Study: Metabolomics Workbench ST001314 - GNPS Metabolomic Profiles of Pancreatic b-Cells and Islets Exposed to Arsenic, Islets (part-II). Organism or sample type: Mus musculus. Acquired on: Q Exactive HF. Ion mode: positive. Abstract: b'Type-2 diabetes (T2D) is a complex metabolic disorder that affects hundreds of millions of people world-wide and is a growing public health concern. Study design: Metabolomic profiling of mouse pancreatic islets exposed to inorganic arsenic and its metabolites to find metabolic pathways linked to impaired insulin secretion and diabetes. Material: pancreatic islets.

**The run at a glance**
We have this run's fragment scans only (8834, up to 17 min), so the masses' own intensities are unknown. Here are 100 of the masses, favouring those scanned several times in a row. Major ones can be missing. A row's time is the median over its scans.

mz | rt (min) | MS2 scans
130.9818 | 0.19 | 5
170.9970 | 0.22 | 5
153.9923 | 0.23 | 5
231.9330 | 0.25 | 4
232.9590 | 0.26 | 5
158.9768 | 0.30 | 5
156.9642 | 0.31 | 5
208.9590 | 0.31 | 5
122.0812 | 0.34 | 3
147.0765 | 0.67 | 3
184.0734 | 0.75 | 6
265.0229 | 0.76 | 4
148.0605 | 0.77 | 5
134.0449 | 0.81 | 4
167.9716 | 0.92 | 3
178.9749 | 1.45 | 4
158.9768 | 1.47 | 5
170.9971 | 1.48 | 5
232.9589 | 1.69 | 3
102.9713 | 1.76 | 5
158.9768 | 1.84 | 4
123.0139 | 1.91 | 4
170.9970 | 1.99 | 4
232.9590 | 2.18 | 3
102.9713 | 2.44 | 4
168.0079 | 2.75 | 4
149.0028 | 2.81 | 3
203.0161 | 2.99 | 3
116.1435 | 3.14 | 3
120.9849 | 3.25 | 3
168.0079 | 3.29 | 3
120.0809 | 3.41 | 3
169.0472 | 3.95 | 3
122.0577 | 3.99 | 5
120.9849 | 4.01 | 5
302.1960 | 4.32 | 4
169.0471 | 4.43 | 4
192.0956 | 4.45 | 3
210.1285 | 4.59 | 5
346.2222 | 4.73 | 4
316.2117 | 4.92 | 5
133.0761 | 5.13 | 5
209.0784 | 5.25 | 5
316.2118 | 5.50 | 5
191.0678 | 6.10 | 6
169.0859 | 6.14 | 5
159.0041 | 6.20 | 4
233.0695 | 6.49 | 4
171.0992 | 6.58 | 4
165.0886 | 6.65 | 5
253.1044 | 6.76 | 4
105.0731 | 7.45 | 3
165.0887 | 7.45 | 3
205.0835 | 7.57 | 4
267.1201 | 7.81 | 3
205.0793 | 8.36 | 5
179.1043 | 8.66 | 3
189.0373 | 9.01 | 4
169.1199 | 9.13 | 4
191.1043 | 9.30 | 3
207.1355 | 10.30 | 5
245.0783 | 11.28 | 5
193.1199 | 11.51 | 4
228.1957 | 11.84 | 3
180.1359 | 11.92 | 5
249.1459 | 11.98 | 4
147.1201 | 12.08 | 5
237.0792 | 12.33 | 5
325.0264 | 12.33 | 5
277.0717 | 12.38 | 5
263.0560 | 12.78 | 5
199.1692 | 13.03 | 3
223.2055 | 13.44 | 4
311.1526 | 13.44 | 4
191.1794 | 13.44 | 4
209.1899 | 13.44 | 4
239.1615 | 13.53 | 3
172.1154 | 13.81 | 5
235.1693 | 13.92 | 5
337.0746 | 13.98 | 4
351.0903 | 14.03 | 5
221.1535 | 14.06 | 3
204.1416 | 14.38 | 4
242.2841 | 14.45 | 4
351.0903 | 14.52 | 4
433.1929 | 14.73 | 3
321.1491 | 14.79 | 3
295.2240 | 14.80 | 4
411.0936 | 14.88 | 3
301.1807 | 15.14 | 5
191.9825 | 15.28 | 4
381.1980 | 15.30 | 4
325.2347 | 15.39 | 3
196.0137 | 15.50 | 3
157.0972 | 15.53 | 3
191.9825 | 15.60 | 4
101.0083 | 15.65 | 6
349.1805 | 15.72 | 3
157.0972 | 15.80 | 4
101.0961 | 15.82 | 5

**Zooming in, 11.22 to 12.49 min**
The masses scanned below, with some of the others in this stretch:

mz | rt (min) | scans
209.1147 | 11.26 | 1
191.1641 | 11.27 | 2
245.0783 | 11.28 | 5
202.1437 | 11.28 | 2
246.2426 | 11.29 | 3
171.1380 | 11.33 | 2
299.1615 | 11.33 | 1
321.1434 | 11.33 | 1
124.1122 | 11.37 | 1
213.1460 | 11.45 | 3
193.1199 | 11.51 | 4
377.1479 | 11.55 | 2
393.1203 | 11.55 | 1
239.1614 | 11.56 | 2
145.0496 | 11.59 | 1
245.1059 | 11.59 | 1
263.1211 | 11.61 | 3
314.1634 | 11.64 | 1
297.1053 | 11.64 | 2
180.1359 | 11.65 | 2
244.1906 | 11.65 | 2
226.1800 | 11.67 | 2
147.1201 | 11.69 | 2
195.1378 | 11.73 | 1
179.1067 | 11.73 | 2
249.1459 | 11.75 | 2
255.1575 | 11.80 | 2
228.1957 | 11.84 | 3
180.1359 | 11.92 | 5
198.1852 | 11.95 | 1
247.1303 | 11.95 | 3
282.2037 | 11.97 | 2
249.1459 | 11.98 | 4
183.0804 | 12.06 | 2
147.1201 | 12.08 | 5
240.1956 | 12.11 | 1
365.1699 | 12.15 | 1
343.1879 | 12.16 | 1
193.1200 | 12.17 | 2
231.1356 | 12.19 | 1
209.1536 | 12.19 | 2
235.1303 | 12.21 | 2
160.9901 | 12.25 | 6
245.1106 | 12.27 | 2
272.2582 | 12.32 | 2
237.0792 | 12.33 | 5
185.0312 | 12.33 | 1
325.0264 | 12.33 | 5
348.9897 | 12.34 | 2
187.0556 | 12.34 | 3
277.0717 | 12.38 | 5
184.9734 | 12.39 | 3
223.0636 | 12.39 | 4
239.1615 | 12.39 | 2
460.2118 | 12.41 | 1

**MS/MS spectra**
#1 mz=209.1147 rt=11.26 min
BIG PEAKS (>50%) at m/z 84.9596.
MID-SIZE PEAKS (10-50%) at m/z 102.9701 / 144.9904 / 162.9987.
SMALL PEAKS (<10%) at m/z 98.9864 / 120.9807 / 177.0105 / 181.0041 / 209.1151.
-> Best ion formula, uncertain: C10H18NaO3+. This spectrum alone may not be enough to confirm it. Some main peaks are unassigned, so the spectrum may be mixed.

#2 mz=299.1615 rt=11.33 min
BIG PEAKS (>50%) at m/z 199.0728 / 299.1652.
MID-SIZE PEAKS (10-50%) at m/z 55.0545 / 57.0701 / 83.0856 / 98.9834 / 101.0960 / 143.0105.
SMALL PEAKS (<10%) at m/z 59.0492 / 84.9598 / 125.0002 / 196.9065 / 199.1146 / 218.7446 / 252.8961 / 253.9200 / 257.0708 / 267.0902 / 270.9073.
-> Bis(2-butoxyethyl) hydrogen phosphate, C12H27O6P, [M+H]+, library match (level 2). SMILES CCCCOCCOP(=O)(O)OCCOCCCC

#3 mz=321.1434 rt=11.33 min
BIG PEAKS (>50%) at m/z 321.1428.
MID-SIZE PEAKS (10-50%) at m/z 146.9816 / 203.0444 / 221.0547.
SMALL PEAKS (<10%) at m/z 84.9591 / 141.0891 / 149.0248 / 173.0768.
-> Comes out with scan 2, and together they fit one molecule, C12H27O6P, as [M+H]+ there and [M+Na]+ here. Likely Bis(2-butoxyethyl) hydrogen phosphate, CCCCOCCOP(=O)(O)OCCOCCCC (C12H27O6P, [M+Na]+). Likely class: Organic phosphoric acids and derivatives.
Structure candidates for C12H27O6P [M+Na]+, most likely first: Bis(2-butoxyethyl) hydrogen phosphate, CCCCOCCOP(=O)(O)OCCOCCCC: 0.82; other: 0.18

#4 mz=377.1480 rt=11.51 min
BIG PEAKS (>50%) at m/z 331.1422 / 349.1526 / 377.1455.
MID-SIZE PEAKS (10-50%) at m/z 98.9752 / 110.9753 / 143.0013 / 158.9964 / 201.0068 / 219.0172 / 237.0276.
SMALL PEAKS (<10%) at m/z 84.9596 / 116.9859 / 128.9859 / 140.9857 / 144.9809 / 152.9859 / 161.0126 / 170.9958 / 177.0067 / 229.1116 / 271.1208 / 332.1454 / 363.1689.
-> Likely calcium adduct ion: CaC15H29O8+.

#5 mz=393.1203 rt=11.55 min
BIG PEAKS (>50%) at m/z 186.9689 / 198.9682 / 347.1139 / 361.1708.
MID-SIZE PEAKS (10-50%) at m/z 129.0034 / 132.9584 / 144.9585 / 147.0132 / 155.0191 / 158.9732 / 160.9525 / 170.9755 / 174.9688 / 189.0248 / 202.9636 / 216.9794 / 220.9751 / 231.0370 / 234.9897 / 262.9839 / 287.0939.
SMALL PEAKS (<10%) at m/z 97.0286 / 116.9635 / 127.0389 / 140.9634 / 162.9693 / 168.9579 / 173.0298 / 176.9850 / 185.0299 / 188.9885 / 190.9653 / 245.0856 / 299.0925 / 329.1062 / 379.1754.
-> Precursor loses CH2O2 to 347.1139. Formula: undetermined. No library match.

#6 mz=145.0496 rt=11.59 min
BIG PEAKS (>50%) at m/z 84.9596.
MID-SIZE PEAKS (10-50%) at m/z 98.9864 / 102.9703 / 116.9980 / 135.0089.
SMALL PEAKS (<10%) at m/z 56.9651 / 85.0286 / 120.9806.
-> Best ion formula, uncertain: C6H9O4+. Some main peaks are unassigned, so the spectrum may be mixed.

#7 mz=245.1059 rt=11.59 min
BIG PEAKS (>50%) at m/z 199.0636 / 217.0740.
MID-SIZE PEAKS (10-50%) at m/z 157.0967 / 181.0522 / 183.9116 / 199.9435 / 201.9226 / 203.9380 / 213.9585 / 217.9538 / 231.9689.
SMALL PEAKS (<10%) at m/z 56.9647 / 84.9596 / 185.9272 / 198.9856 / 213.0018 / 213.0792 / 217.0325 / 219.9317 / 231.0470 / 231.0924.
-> Precursor loses C2H4 to 217.0740, C2H6O to 199.0636. Formula: undetermined. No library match.

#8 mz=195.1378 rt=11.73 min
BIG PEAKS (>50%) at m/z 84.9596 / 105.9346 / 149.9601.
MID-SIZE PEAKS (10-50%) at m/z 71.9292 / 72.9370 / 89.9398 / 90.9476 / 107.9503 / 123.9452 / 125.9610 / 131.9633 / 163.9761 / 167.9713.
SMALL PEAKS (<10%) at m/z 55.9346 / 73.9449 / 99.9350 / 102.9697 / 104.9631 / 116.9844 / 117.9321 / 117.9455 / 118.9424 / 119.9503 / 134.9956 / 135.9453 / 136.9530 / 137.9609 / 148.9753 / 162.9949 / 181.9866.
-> The ion is C12H19O2+. May be an in-source fragment. Some main peaks are unassigned, so the spectrum may be mixed.

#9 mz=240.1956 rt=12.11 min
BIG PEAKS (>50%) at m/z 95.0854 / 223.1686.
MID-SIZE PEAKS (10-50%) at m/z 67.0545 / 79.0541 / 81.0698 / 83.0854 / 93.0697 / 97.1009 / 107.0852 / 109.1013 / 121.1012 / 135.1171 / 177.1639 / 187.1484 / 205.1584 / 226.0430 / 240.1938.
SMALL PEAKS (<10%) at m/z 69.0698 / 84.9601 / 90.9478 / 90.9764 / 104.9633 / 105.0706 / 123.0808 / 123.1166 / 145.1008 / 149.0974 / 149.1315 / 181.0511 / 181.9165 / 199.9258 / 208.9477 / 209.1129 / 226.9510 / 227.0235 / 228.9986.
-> The ion is C14H26NO2+.

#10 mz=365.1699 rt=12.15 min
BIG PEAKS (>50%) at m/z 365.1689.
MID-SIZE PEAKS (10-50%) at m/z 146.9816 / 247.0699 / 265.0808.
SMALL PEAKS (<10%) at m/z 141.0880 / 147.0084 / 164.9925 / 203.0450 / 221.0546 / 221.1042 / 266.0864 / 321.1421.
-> Likely bis(2-butoxyethyl) 2-hydroxyethyl phosphate, CCCCOCCOP(=O)(OCCO)OCCOCCCC (C14H31O7P, [M+Na]+). Likely class: Organic phosphoric acids and derivatives.
Structure candidates for C14H31O7P [M+Na]+, most likely first: bis(2-butoxyethyl) 2-hydroxyethyl phosphate, CCCCOCCOP(=O)(OCCO)OCCOCCCC: 0.74; other: 0.26

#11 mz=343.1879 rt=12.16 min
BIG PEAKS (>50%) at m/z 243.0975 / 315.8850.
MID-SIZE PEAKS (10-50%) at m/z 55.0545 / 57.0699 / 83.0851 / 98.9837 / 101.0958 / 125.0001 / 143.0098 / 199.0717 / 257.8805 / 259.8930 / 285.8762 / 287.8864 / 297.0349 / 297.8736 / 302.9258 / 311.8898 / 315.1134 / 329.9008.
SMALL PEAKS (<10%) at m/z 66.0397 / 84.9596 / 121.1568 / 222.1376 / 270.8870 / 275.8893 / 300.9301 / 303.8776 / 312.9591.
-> Elutes with scan 10, and the two masses fit one molecule, C14H31O7P, as [M+Na]+ there and [M+H]+ here. So this ion is probably C14H32O7P+.

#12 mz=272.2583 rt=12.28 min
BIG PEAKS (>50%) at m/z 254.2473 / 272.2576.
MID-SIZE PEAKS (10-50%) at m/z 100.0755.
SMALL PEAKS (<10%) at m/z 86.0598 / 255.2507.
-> Likely formula C16H33NO2 ([M+H]+, ion C16H34NO2+).
Structure candidates for C16H33NO2 [M+H]+, most likely first: CCCCCCCCCCCCN1CCOC(O)C1 (in silico): 0.11; other: 0.89

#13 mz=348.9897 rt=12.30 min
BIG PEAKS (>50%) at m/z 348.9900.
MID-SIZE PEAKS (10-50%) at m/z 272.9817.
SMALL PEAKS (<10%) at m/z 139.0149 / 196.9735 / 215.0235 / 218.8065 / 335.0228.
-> Level 2: Tris(1-chloro-2-propyl)phosphate | C9H18Cl3O4P | [M+Na]+ | CC(CCl)OP(=O)(OC(C)CCl)OC(C)CCl

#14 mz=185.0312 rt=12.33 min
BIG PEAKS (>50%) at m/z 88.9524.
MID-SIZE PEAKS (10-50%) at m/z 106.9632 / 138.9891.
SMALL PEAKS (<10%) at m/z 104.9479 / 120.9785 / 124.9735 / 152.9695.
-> Reads as inorganic or metal-containing ion.

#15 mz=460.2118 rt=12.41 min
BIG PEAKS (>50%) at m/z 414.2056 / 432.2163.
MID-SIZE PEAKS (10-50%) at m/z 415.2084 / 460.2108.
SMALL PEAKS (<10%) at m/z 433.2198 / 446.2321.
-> Formula C28H29NO5 ([M+H]+), rings plus double bonds: 15. No structure assigned.

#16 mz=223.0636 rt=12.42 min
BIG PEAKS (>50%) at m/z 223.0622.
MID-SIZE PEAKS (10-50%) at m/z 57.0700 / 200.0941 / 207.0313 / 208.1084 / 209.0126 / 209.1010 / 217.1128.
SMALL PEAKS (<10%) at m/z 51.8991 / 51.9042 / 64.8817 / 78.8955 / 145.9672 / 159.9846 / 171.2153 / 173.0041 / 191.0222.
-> Reads as metal adduct ion.

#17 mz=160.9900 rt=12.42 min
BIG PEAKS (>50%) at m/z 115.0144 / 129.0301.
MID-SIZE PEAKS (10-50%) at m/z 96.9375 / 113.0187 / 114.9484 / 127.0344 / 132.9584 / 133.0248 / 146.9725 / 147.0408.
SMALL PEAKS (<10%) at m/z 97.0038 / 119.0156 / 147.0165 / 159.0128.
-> Likely magnesium adduct ion: MgC7H5OS+.

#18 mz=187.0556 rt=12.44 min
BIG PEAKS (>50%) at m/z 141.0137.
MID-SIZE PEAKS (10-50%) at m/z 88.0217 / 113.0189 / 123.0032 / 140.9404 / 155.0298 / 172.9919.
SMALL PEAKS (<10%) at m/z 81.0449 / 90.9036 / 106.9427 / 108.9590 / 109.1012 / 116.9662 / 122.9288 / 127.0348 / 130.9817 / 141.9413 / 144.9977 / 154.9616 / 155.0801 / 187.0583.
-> Precursor loses CH4O to 155.0298, C2H6O to 141.0137. Formula: undetermined. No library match.

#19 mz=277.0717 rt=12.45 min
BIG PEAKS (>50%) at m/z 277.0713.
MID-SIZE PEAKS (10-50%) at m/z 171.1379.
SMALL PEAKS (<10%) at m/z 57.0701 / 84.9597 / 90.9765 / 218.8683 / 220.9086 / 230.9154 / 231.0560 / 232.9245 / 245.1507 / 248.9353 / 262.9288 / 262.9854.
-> Formula: undetermined. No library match.

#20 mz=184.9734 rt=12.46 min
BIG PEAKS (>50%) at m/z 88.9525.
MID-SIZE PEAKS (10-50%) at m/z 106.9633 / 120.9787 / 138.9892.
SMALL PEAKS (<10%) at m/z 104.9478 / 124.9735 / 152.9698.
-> Reads as inorganic or metal-containing ion.

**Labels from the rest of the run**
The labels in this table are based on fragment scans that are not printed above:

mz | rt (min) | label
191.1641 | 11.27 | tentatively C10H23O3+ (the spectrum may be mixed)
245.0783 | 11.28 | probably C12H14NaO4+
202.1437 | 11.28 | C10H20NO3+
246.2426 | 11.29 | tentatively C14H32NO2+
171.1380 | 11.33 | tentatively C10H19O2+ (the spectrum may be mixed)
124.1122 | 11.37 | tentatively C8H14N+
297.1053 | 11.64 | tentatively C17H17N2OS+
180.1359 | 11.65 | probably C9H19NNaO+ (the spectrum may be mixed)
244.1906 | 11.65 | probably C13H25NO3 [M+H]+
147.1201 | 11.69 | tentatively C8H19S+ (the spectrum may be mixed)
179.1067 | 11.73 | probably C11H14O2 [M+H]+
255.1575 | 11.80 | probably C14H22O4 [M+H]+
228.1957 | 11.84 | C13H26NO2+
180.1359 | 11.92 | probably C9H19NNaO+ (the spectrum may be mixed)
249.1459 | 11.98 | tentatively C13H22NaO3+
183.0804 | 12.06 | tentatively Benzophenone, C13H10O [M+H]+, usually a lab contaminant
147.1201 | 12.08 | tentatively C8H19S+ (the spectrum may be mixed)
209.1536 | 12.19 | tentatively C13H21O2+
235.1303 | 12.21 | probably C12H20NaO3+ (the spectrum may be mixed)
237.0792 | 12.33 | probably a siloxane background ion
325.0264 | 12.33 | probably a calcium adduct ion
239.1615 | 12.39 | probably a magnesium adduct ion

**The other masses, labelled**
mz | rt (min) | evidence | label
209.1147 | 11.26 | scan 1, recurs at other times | tentatively C10H18NaO3+ (the spectrum may be mixed) (perhaps background, or a peak's tail)
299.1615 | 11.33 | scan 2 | putatively Bis(2-butoxyethyl) hydrogen phosphate, C12H27O6P [M+H]+, usually a lab contaminant
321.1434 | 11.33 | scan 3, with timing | probably [M+Na]+ of the molecule that gives 299.1615 (putatively Bis(2-butoxyethyl) hydrogen phosphate), usually a lab contaminant
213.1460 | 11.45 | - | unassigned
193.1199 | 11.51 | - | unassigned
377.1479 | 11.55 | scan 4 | probably a calcium adduct ion
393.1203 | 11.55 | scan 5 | unassigned
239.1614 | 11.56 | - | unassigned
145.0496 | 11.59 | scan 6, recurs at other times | tentatively C6H9O4+ (the spectrum may be mixed) (perhaps background, or a peak's tail)
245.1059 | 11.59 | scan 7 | unassigned
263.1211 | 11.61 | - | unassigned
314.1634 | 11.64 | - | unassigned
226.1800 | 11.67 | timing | probably [M+H-H2O]+ of the molecule that gives 244.1906 (C13H25NO3)
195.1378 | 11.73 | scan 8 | probably C12H19O2+ (the spectrum may be mixed)
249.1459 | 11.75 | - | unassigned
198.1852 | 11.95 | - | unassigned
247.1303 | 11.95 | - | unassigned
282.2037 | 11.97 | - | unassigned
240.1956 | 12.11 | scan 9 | C14H26NO2+
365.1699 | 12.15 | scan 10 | likely bis(2-butoxyethyl) 2-hydroxyethyl phosphate, C14H31O7P [M+Na]+, usually a lab contaminant
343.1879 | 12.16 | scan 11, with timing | probably [M+H]+ of the molecule that gives 365.1699 (likely bis(2-butoxyethyl) 2-hydroxyethyl phosphate), usually a lab contaminant
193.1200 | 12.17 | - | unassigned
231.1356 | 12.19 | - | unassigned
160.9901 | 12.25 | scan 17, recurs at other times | probably a magnesium adduct ion (perhaps background, or a peak's tail)
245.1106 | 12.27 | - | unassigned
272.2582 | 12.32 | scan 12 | probably C16H33NO2 [M+H]+
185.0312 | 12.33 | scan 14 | probably an inorganic or metal-containing ion
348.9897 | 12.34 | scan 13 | putatively Tris(1-chloro-2-propyl)phosphate, C9H18Cl3O4P [M+Na]+, usually a lab contaminant
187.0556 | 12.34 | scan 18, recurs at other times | unassigned (perhaps background, or a peak's tail)
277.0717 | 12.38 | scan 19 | unassigned
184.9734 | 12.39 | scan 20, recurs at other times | probably an inorganic or metal-containing ion (perhaps background, or a peak's tail)
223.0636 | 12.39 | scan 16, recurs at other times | probably a metal adduct ion (perhaps background, or a peak's tail)
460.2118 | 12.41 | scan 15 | probably C28H29NO5 [M+H]+

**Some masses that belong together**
- At 11.33 min, 2 masses probably come from one molecule, putatively Bis(2-butoxyethyl) hydrogen phosphate (C12H27O6P), usually a lab contaminant: 299.1615 [M+H]+ and 321.1434 [M+Na]+.
- At 11.65 min, 2 masses probably come from one molecule, C13H25NO3: 244.1906 [M+H]+ and 226.1800 [M+H-H2O]+.
- At 12.15 min, 2 masses probably come from one molecule, likely bis(2-butoxyethyl) 2-hydroxyethyl phosphate (C14H31O7P), usually a lab contaminant: 365.1699 [M+Na]+ and 343.1879 [M+H]+.